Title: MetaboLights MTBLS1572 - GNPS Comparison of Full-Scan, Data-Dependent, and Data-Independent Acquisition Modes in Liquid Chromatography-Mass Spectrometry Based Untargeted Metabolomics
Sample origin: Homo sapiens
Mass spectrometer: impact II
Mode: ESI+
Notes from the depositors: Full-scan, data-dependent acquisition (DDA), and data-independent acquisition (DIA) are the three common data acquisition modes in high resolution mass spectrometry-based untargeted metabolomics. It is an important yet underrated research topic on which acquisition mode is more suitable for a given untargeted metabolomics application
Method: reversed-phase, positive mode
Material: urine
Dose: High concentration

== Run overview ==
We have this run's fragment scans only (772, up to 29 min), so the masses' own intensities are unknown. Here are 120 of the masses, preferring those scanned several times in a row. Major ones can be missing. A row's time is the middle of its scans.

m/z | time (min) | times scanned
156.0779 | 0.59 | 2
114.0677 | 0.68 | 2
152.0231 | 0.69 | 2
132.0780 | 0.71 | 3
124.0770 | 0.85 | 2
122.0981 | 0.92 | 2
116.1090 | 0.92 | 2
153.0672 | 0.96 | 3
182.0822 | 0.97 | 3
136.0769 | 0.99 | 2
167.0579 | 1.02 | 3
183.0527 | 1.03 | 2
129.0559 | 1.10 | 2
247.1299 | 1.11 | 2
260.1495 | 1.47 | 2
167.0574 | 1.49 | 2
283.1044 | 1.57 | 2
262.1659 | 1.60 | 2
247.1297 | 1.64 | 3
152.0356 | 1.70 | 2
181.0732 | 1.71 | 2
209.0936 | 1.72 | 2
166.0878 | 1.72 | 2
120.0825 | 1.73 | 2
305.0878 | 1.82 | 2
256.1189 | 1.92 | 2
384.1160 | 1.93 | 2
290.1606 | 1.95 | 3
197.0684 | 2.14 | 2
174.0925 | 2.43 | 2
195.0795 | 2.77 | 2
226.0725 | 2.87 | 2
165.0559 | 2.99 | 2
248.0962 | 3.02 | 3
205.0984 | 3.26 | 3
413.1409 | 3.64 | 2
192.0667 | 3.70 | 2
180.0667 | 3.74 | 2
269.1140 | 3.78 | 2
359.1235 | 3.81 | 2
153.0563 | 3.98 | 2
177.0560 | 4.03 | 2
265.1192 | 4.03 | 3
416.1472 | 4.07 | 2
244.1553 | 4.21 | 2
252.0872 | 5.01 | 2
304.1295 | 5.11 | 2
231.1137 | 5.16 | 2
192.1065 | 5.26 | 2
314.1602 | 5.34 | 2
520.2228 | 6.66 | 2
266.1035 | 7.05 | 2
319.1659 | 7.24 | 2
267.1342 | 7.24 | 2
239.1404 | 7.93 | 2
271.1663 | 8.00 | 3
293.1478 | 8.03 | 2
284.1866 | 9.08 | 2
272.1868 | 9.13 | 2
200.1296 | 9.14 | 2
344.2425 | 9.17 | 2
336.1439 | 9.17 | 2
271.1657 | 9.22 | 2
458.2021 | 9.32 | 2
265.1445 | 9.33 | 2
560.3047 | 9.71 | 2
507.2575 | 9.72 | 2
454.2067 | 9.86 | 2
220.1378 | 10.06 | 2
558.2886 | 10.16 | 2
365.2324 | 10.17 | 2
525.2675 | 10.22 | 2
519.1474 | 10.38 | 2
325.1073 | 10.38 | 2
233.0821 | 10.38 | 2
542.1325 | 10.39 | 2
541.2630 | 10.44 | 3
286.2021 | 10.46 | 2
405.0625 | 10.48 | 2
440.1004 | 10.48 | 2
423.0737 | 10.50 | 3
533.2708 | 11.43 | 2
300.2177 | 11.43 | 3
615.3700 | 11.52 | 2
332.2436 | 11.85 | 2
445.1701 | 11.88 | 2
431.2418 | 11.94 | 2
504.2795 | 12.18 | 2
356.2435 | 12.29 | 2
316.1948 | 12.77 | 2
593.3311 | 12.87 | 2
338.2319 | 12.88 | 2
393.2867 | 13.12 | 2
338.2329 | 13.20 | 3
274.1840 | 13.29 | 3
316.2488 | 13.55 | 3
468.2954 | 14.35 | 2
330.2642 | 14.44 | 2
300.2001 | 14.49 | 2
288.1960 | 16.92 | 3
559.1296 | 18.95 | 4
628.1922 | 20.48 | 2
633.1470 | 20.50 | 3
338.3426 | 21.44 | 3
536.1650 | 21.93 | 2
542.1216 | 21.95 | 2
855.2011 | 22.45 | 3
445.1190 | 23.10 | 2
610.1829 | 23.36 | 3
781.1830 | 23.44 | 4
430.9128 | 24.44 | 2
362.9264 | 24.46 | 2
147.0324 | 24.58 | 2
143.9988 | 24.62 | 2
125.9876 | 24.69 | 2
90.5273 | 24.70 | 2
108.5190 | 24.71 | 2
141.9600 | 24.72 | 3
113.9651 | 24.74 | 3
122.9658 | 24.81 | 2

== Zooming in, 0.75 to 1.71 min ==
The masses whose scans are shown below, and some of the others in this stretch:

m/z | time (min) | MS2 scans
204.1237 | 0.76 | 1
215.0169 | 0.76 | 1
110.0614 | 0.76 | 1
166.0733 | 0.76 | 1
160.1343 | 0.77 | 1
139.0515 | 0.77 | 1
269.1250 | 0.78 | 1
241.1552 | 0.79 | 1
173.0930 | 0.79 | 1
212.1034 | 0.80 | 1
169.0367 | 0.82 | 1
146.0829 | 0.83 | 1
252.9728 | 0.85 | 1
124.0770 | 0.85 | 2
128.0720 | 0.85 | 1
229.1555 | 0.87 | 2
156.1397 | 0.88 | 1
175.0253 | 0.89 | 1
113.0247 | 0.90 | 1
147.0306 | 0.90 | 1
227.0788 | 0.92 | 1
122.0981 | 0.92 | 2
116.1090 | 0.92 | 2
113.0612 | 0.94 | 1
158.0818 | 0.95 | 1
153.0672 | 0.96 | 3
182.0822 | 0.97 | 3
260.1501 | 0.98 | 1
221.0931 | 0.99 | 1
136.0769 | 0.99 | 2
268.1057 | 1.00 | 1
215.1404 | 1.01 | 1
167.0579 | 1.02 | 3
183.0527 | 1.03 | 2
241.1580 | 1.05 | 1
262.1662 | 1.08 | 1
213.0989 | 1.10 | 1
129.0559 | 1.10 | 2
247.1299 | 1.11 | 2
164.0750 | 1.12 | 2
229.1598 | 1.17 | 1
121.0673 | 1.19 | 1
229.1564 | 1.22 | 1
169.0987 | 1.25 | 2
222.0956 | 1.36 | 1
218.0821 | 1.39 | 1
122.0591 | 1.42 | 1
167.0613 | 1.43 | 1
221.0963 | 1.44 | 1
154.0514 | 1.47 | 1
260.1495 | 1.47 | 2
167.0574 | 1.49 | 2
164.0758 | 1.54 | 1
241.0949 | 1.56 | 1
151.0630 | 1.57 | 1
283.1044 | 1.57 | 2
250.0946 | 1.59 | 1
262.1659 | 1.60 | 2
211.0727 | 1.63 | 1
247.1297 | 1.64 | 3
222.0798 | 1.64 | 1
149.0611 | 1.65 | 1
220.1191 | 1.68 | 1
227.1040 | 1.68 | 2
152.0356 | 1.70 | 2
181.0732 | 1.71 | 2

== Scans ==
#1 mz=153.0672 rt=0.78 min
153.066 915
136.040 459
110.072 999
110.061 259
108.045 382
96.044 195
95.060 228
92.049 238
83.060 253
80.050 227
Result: Ion C7H9N2O2+, likely [M+H]+ of C7H8N2O2; structure open. Estimated probability 0.75.
Structure candidates for C7H8N2O2 [M+H]+, most likely first:
  N1-Methyl-2-pyridone-5-carboxamide, Cn1cc(C(N)=O)ccc1=O 0.07
  N1-Methyl-4-pyridone-3-carboxamide, Cn1ccc(=O)c(C(N)=O)c1 0.04
  none of these 0.89
Peaks:
  80.050 C5H6N+ loss of C2H3NO2
  83.060 C4H7N2+ loss of C3H2O2
  92.049 C6H6N+ loss of CH3NO2
  95.060 C5H7N2+ loss of C2H2O2
  96.044 C5H6NO+ loss of C2H3NO
  108.045 C6H6NO+ loss of CH3NO
  110.061 C6H8NO+ loss of HNCO
  136.040 C7H6NO2+ loss of NH3

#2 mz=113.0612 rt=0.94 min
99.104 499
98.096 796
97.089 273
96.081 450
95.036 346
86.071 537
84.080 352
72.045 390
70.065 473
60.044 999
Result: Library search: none. No confident formula.

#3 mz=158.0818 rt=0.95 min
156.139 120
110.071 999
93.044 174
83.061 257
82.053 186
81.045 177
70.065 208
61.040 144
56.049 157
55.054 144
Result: Tentative composition C7H12NO3+.

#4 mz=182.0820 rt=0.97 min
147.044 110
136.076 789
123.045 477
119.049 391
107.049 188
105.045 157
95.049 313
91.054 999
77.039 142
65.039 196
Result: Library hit: Tyrosine; C9H11NO3; [M+H]+; NC(Cc1ccc(O)cc1)C(=O)O.
Peaks:
  65.039 C5H5+ loss of C4H7NO3
  77.039 C6H5+ phenyl
  91.054 C7H7+ benzyl/tropylium
  95.049 C6H7O+ (piece *c1ccc(O)cc1)
  107.049 C7H7O+ hydroxybenzyl
  119.049 C8H7O+ loss of CH5NO2
  123.045 C7H7O2+ loss of C2H5NO
  136.076 C8H10NO+ tyrosine immonium
  147.044 C9H7O2+ loss of H2O + NH3

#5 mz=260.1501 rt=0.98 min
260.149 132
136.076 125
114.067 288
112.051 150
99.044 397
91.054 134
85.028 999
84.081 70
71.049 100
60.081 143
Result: Level 3: CAR 5:1;O | C12H21NO5 | [M+H]+. Only the carbons, unsaturation and extra oxygens of the chain are known.
Peaks:
  60.081 C3H10N+
  71.049 C4H7O+ loss of C8H15NO4
  84.081 C5H10N+ loss of C7H12O5
  85.028 C4H5O2+ loss of C8H17NO3
  91.054 C7H7+
  99.044 C5H7O2+ loss of C7H15NO3
  136.076 C8H10NO+
  260.149 C12H22NO5+ precursor

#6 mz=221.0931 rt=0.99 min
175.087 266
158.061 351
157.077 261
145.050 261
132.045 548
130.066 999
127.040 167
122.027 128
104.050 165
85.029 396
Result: Best formula C11H12N2O3 as [M+H]+; not identified further.
Peaks:
  85.029 C4H5O2+ loss of C7H8N2O
  104.050 C7H6N+ loss of C4H7NO3
  127.040 C6H7O3+ loss of C5H6N2
  130.066 C9H8N+ loss of C2H5NO3
  132.045 C8H6NO+ loss of C3H7NO2
  157.077 C10H9N2+ loss of CH2O2 + H2O
  158.061 C10H8NO+ loss of CH5NO2
  175.087 C10H11N2O+ loss of CH2O2

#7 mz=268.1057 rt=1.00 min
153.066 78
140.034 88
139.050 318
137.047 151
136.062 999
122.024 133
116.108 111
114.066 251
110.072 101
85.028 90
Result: [M+H]+ of C10H13N5O4; probably Adenosine, Nc1ncnc2c1ncn2C1OC(CO)C(O)C1O or a near isomer. Estimated probability 0.72.
Structure candidates for C10H13N5O4 [M+H]+, most likely first:
  Adenosine, Nc1ncnc2c1ncn2C1OC(CO)C(O)C1O 0.47
  none of these 0.53
Peaks:
  85.028 C4H5O2+ loss of C6H9N5O2
  110.072 C5H8N3+ loss of C5H6N2O4
  114.066 C4H8N3O+ loss of C6H6N2O3
  122.024 C6H4NO2+ loss of C4H10N4O2
  136.062 C5H6N5+ loss of C5H8O4
  137.047 C5H5N4O+ loss of C5H9NO3
  139.050 C6H7N2O2+ loss of C4H7N3O2
  140.034 C6H6NO3+ loss of C4H8N4O
  153.066 C7H9N2O2+ loss of C3H5N3O2

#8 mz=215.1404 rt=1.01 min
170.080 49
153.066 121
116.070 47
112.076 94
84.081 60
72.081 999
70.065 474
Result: Ion C10H19N2O3+, likely [M+H]+ of C10H18N2O3; structure open. Estimated probability 0.93. Class: Carboxylic acids and derivatives.
Structure candidates for C10H18N2O3 [M+H]+, most likely first:
  1-[2-(propylamino)acetyl]pyrrolidine-2-carboxylic acid, CCCNCC(=O)N1CCCC1C(=O)O 0.07
  Valylproline, CC(C)C(N)C(=O)N1CCCC1C(=O)O 0.05
  1-[2-(propan-2-ylamino)acetyl]pyrrolidine-2-carboxylic acid, CC(C)NCC(=O)N1CCCC1C(=O)O 0.04
  none of these 0.84
Peaks:
  70.065 C4H8N+ loss of C6H11NO3
  72.081 C4H10N+ loss of C6H9NO3
  84.081 C5H10N+ loss of C5H9NO3
  112.076 C6H10NO+ loss of C4H9NO2
  116.070 C5H10NO2+ loss of C5H9NO
  153.066 C7H9N2O2+
  170.080 C8H12NO3+ loss of C2H7N

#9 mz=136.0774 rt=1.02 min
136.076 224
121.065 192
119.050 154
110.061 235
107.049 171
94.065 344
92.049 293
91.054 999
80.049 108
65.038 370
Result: Tentative composition C8H10NO+. May be an in-source fragment. Estimated probability 0.87.
Peaks:
  65.038 C5H5+ loss of C3H5NO
  80.049 C5H6N+ loss of C3H4O
  91.054 C7H7+ loss of CH3NO
  92.049 C6H6N+ loss of C2H4O
  94.065 C6H8N+ loss of C2H2O
  107.049 C7H7O+ loss of CH3N
  110.061 C6H8NO+ loss of C2H2
  119.050 C8H7O+ loss of NH3
  136.076 C8H10NO+ precursor

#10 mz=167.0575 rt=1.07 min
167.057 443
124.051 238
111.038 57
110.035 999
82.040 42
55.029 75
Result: Ion C6H7N4O2+, likely [M+H]+ of C6H6N4O2; structure open. Estimated probability 0.98. Class: Imidazopyrimidines.
Structure candidates for C6H6N4O2 [M+H]+, most likely first:
  3-imino-5-methylpyrrolo[3,4-c]pyrazole-4,6-diol, Cn1c(O)c2c(c1O)C(=N)N=N2 0.09
  Cn1c(O)c2[nH]cnc2nc1=O (in silico) 0.07
  3-Methylxanthine, Cn1c(=O)[nH]c(=O)c2[nH]cnc21 0.05
  5-hydroxy-4,7-dihydro-1H-imidazo[4,5-e][1,4]diazepin-8-one, O=C1NC=C(O)Nc2nc[nH]c21 0.05
  none of these 0.74
Peaks:
  55.029 C2H3N2+ loss of C4H4N2O2
  82.040 C3H4N3+ loss of C3H3NO2
  110.035 C4H4N3O+ loss of C2H3NO
  124.051 C5H6N3O+ loss of HNCO
  167.057 C6H7N4O2+ precursor

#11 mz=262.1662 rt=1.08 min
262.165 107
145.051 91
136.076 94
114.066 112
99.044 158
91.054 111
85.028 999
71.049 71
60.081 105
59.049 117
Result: acylcarnitine; CAR 5:0;O; C12H23NO5; [M+H]+.
Peaks:
  59.049 C3H7O+
  60.081 C3H10N+
  71.049 C4H7O+ loss of C8H17NO4
  85.028 C4H5O2+ loss of C8H19NO3
  91.054 C7H7+
  99.044 C5H7O2+ loss of C7H17NO3
  136.076 C8H10NO+
  145.051 C6H9O4+ loss of C6H15NO
  262.165 C12H24NO5+ precursor

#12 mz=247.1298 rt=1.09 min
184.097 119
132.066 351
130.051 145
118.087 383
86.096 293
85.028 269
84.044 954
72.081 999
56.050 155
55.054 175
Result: [M+H]+ of C10H18N2O5; best candidate, uncertain: gamma-glutamylvaline, CC(C)C(NC(=O)CCC(N)C(=O)O)C(=O)O. Estimated probability 0.67. Class: Carboxylic acids and derivatives.
Structure candidates for C10H18N2O5 [M+H]+, most likely first:
  gamma-glutamylvaline, CC(C)C(NC(=O)CCC(N)C(=O)O)C(=O)O 0.67
  2-amino-5-[[(1S)-1-carboxybutyl]amino]-5-oxopentanoic acid, CCCC(NC(=O)CCC(N)C(=O)O)C(=O)O 0.04
  none of these 0.29
Peaks:
  55.054 C4H7+ loss of C6H12N2O5
  56.050 C3H6N+ loss of C7H13NO5
  72.081 C4H10N+ loss of C6H9NO5
  84.044 C4H6NO+ loss of C6H13NO4
  85.028 C4H5O2+ loss of C6H14N2O3
  86.096 C5H12N+ loss of C5H7NO5
  118.087 C5H12NO2+ loss of C5H7NO3
  130.051 C5H8NO3+ loss of C5H11NO2
  132.066 C5H10NO3+ loss of C5H9NO2
  184.097 C9H14NO3+ loss of CH5NO2

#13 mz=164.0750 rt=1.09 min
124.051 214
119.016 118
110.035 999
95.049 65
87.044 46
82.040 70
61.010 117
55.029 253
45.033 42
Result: Tentative composition C6H14NO2S+. Much of the strong signal is not assigned to this ion.

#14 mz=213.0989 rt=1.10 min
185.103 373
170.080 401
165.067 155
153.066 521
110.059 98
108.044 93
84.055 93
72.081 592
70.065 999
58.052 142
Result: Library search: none. Formula candidates: C8H13N4O3+ 0.29. Precursor loses CO to 185.103, C2H8NO4P to 72.081. By mass alone: 72.081 C4H10N+, 70.065 C4H8N+.

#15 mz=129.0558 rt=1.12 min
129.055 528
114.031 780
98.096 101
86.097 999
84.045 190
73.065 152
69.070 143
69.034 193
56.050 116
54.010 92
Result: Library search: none. No confident formula. Precursor loses C2H4O2 to 69.034. By mass alone: 69.070 C5H9+.

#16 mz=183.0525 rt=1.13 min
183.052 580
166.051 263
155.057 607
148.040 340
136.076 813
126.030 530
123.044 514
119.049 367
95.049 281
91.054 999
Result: Ion C6H7N4O3+, likely [M+H]+ of C6H6N4O3; structure open. Estimated probability 0.96.
Structure candidates for C6H6N4O3 [M+H]+, most likely first:
  1-methyluric acid, Cn1c(=O)[nH]c2[nH]c(=O)[nH]c2c1=O 0.41
  CN1C(=O)NC(=N)C(=NC=O)C1=O 0.07
  3-methyl-4,9-dihydropurine-2,6,8-trione, CN1C(=O)NC(=O)C2=NC(=O)NC21 0.07
  2-methoxy-7,9-dihydro-1H-purine-6,8-dione, COc1nc2[nH]c(=O)[nH]c2c(=O)[nH]1 0.03
  none of these 0.42
Peaks:
  126.030 C4H4N3O2+ loss of C2H3NO
  155.057 C5H7N4O2+ loss of CO
  183.052 C6H7N4O3+ precursor

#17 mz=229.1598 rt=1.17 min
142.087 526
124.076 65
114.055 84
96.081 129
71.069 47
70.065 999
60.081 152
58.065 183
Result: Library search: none. No confident formula.

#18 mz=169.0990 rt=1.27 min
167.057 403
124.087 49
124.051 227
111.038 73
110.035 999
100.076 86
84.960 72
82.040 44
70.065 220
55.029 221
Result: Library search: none. No confident formula. By mass alone: 70.065 C4H8N+, 55.029 C2H3N2+.

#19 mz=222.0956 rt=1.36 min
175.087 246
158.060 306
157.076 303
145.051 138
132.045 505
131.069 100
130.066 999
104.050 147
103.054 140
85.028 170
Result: Tentative composition C11H13N2O3+. The selected precursor is its M+1 isotope peak. Estimated probability 0.72.

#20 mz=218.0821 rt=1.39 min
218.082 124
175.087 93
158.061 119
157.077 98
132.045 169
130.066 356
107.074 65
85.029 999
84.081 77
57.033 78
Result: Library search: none. Formula candidates: C12H12NO3+ 0.72. The first would be C12H11NO3 as [M+H]+. Assuming C12H12NO3+: fragments: 158.061 C10H8NO+, 132.045 C8H6NO+, 130.066 C9H8N+, 85.029 C4H5O2+, 57.033 C3H5O+. Precursor loses C2H4O2 to 158.061.

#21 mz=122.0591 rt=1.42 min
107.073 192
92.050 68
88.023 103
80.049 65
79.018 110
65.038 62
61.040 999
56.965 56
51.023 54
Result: Tentative composition C7H8NO+. Much of the strong signal is not assigned to this ion.

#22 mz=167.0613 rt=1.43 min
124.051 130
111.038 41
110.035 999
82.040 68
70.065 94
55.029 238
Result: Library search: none. No confident formula.

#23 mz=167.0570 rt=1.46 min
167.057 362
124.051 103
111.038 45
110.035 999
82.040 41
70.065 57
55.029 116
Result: Ion C6H7N4O2+, likely [M+H]+ of C6H6N4O2; structure open. Estimated probability 0.99. Class: Imidazopyrimidines.
Structure candidates for C6H6N4O2 [M+H]+, most likely first:
  3-imino-5-methylpyrrolo[3,4-c]pyrazole-4,6-diol, Cn1c(O)c2c(c1O)C(=N)N=N2 0.09
  Cn1c(O)c2[nH]cnc2nc1=O (in silico) 0.07
  3-Methylxanthine, Cn1c(=O)[nH]c(=O)c2[nH]cnc21 0.05
  5-hydroxy-4,7-dihydro-1H-imidazo[4,5-e][1,4]diazepin-8-one, O=C1NC=C(O)Nc2nc[nH]c21 0.05
  none of these 0.74
Peaks:
  55.029 C2H3N2+ loss of C4H4N2O2
  82.040 C3H4N3+ loss of C3H3NO2
  110.035 C4H4N3O+ loss of C2H3NO
  124.051 C5H6N3O+ loss of HNCO
  167.057 C6H7N4O2+ precursor

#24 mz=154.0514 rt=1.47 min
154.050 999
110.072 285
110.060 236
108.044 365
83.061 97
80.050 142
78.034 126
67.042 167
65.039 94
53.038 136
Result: Ion C7H8NO3+, likely [M+H]+ of C7H7NO3; structure open. Estimated probability 0.96. Class: Pyridines and derivatives.
Peaks:
  53.038 C4H5+ loss of C3H3NO3
  65.039 C5H5+ loss of C2H3NO3
  78.034 C5H4N+ loss of C2H4O3
  80.050 C5H6N+ loss of C2H2O3
  108.044 C6H6NO+ loss of CH2O2
  110.060 C6H8NO+ loss of CO2
  154.050 C7H8NO3+ precursor

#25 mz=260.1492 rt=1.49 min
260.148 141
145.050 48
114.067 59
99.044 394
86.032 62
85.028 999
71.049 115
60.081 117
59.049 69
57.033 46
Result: [M+H]+ of CAR 5:1;O, C12H21NO5 (rule-based lipid annotation).
Peaks:
  57.033 C3H5O+
  59.049 C3H7O+
  60.081 C3H10N+
  71.049 C4H7O+ loss of C8H15NO4
  85.028 C4H5O2+ loss of C8H17NO3
  99.044 C5H7O2+ loss of C7H15NO3
  145.050 C6H9O4+ loss of C6H13NO
  260.148 C12H22NO5+ precursor

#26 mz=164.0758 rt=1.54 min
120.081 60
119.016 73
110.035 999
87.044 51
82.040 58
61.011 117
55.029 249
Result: Tentative composition C6H14NO2S+. Much of the strong signal is not assigned to this ion.

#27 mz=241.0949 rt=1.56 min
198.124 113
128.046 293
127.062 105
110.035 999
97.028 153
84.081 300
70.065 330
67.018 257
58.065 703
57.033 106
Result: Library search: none. Formula candidates: C9H13N4O4+ 0.87. The first would be C9H12N4O4 as [M+H]+. Assuming C9H13N4O4+: fragments: 128.046 C4H6N3O2+, 127.062 C4H7N4O+, 110.035 C4H4N3O+, 97.028 C5H5O2+, 84.081 C5H10N+, 70.065 C4H8N+, 67.018 C4H3O+, 58.065 C3H8N+, 57.033 C3H5O+.

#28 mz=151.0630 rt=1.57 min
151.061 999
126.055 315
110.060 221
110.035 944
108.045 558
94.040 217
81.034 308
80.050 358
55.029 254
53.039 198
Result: Tentative composition C6H7N4O+. Estimated probability 0.84.
Peaks:
  53.039 C4H5+ loss of C2H2N4O
  55.029 C2H3N2+ loss of C4H4N2O
  80.050 C5H6N+ loss of CHN3O
  94.040 C4H4N3+ loss of C2H3NO
  110.035 C4H4N3O+ loss of C2H3N
  151.061 C6H7N4O+ precursor

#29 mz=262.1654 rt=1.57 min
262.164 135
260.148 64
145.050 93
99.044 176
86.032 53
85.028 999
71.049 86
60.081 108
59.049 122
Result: Level 3: CAR 5:0;O | C12H23NO5 | [M+H]+.
Peaks:
  59.049 C3H7O+
  60.081 C3H10N+
  71.049 C4H7O+ loss of C8H17NO4
  85.028 C4H5O2+ loss of C8H19NO3
  99.044 C5H7O2+ loss of C7H17NO3
  145.050 C6H9O4+ loss of C6H15NO
  262.164 C12H24NO5+ precursor

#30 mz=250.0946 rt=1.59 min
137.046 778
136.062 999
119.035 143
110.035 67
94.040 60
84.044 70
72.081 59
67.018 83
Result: Ion C10H12N5O3+, likely [M+H]+ of C10H11N5O3; structure open. Estimated probability 0.85.
Structure candidates for C10H11N5O3 [M+H]+, most likely first:
  Nc1ncnc2c1ncn2C1OC(CO)C2OC21 0.11
  Nc1ncnc2c1ncn2C1C=C(O)C(CO)O1 (in silico) 0.07
  Nc1ncnc2c1ncn2C1OC(CO)=CC1O 0.06
  2-(6-aminopurin-9-yl)-5-methylideneoxolane-3,4-diol, C=C1OC(n2cnc3c(N)ncnc32)C(O)C1O 0.03
  none of these 0.73
Peaks:
  67.018 C4H3O+ loss of C6H9N5O2
  84.044 C4H6NO+ loss of C6H6N4O2
  94.040 C4H4N3+ loss of C6H8N2O3
  110.035 C4H4N3O+ loss of C6H8N2O2
  119.035 C5H3N4+ loss of C5H9NO3
  136.062 C5H6N5+ loss of C5H6O3
  137.046 C5H5N4O+ loss of C5H7NO2

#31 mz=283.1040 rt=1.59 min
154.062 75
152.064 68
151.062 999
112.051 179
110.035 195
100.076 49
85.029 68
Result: Ion C11H15N4O5+, likely [M+H]+ of C11H14N4O5; structure open. Estimated probability 0.95.
Structure candidates for C11H14N4O5 [M+H]+, most likely first:
  6-O-methylinosine, COc1ncnc2c1ncn2C1OC(CO)C(O)C1O 0.10
  1-Methylinosine, Cn1cnc2c(ncn2C2OC(CO)C(O)C2O)c1=O 0.09
  none of these 0.81
Peaks:
  85.029 C4H5O2+ loss of C7H10N4O3
  100.076 C5H10NO+ loss of C6H5N3O4
  110.035 C4H4N3O+ loss of C7H11NO4
  112.051 C4H6N3O+ loss of C7H9NO4
  151.062 C6H7N4O+ loss of C5H8O4
  154.062 C6H8N3O2+ loss of C5H7NO3

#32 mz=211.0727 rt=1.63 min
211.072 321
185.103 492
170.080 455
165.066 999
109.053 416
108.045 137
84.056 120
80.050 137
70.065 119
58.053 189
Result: Ion C9H11N2O4+, likely [M+H]+ of C9H10N2O4; structure open. Estimated probability 0.77. Class: Carboxylic acids and derivatives.
Structure candidates for C9H10N2O4 [M+H]+, most likely first:
  2-[(1-methyl-6-oxopyridine-3-carbonyl)amino]acetic acid, Cn1cc(C(=O)NCC(=O)O)ccc1=O 0.23
  none of these 0.77
Peaks:
  70.065 C4H8N+ loss of C5H3NO4
  80.050 C5H6N+ loss of C4H5NO4
  108.045 C6H6NO+ loss of C3H5NO3
  165.066 C8H9N2O2+ loss of CH2O2
  211.072 C9H11N2O4+ precursor

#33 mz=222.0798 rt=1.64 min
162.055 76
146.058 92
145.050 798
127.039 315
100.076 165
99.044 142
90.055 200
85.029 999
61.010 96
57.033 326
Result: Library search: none. Formula candidates: C8H16NO4S+ 0.79. The first would be C8H15NO4S as [M+H]+. Assuming C8H16NO4S+: fragments: 145.050 C6H9O4+, 127.039 C6H7O3+, 100.076 C5H10NO+, 99.044 C5H7O2+, 90.055 C3H8NO2+, 85.029 C4H5O2+, 61.010 C2H5S+, 57.033 C3H5O+.

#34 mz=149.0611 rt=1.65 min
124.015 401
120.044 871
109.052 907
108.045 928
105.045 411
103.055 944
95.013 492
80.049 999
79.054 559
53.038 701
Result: Tentative composition C9H9O2+. This scan alone may not settle the call. Much of the strong signal is not assigned to this ion.

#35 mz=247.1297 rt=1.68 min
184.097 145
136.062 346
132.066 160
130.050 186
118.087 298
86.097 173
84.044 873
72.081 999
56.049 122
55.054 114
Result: [M+H]+ of C10H18N2O5; best candidate, uncertain: gamma-glutamylvaline, CC(C)C(NC(=O)CCC(N)C(=O)O)C(=O)O. Estimated probability 0.68. Class: Carboxylic acids and derivatives.
Structure candidates for C10H18N2O5 [M+H]+, most likely first:
  gamma-glutamylvaline, CC(C)C(NC(=O)CCC(N)C(=O)O)C(=O)O 0.68
  2-amino-5-[[(1S)-1-carboxybutyl]amino]-5-oxopentanoic acid, CCCC(NC(=O)CCC(N)C(=O)O)C(=O)O 0.04
  none of these 0.28
Peaks:
  55.054 C4H7+ loss of C6H12N2O5
  56.049 C3H6N+ loss of C7H13NO5
  72.081 C4H10N+ loss of C6H9NO5
  84.044 C4H6NO+ loss of C6H13NO4
  86.097 C5H12N+ loss of C5H7NO5
  118.087 C5H12NO2+ loss of C5H7NO3
  130.050 C5H8NO3+ loss of C5H11NO2
  132.066 C5H10NO3+ loss of C5H9NO2
  136.062 C4H10NO4+ loss of C6H9NO
  184.097 C9H14NO3+ loss of CH5NO2

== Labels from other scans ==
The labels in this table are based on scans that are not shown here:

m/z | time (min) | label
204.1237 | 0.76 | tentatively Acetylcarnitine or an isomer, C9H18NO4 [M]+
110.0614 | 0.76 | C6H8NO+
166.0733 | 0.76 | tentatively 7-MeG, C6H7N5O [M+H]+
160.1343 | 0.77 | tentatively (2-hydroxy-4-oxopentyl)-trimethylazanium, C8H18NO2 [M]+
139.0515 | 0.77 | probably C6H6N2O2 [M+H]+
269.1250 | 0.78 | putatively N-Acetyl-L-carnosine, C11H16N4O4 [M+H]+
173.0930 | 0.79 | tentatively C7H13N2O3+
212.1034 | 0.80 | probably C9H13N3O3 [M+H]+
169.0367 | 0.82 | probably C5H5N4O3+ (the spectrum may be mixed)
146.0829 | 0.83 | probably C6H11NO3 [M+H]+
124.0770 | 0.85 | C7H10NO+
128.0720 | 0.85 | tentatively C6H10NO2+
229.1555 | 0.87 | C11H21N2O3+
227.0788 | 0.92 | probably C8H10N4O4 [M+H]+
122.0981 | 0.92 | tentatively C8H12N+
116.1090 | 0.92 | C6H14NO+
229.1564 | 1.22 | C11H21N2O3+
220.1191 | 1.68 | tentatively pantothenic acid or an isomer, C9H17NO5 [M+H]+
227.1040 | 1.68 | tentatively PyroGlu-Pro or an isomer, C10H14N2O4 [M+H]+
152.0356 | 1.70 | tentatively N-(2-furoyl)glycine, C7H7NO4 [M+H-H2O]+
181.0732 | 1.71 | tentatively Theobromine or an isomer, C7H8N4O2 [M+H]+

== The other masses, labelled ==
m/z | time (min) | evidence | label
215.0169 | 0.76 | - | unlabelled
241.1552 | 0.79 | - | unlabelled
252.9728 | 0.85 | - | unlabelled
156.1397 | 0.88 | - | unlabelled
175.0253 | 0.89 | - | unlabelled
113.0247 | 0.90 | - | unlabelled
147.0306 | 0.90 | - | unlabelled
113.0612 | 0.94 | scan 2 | unlabelled
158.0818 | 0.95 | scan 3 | tentatively C7H12NO3+
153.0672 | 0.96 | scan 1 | probably C7H8N2O2 [M+H]+
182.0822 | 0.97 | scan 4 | putatively Tyrosine, C9H11NO3 [M+H]+
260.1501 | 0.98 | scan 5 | CAR 5:1;O, C12H21NO5 [M+H]+
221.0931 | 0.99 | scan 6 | probably C11H12N2O3 [M+H]+
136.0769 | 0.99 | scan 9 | tentatively C8H10NO+
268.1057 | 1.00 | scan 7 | likely Adenosine or an isomer, C10H13N5O4 [M+H]+
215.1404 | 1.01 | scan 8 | probably C10H18N2O3 [M+H]+
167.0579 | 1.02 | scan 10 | probably C6H6N4O2 [M+H]+
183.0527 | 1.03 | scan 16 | probably C6H6N4O3 [M+H]+
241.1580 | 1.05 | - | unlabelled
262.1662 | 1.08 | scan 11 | CAR 5:0;O, C12H23NO5 [M+H]+
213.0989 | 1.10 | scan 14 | unlabelled
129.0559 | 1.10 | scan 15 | unlabelled
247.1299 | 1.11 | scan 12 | tentatively gamma-glutamylvaline, C10H18N2O5 [M+H]+
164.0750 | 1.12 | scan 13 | tentatively C6H14NO2S+ (the spectrum may be mixed)
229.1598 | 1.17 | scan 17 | unlabelled
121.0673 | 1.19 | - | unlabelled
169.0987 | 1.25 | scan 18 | unlabelled
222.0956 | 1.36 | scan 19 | perhaps an isotope peak of C11H13N2O3+
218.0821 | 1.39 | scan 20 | unlabelled
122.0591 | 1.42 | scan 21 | tentatively C7H8NO+ (the spectrum may be mixed)
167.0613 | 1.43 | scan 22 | unlabelled
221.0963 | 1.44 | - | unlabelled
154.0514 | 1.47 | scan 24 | probably C7H7NO3 [M+H]+
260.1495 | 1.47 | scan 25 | CAR 5:1;O, C12H21NO5 [M+H]+
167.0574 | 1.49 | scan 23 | probably C6H6N4O2 [M+H]+
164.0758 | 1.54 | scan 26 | tentatively C6H14NO2S+ (the spectrum may be mixed)
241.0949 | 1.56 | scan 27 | unlabelled
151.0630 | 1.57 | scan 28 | tentatively C6H7N4O+
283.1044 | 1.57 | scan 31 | probably C11H14N4O5 [M+H]+
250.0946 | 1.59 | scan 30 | probably C10H11N5O3 [M+H]+
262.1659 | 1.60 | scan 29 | CAR 5:0;O, C12H23NO5 [M+H]+
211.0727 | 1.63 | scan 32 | probably C9H10N2O4 [M+H]+
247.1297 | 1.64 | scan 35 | tentatively gamma-glutamylvaline, C10H18N2O5 [M+H]+
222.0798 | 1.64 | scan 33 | unlabelled
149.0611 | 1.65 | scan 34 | tentatively C9H9O2+ (the spectrum may be mixed)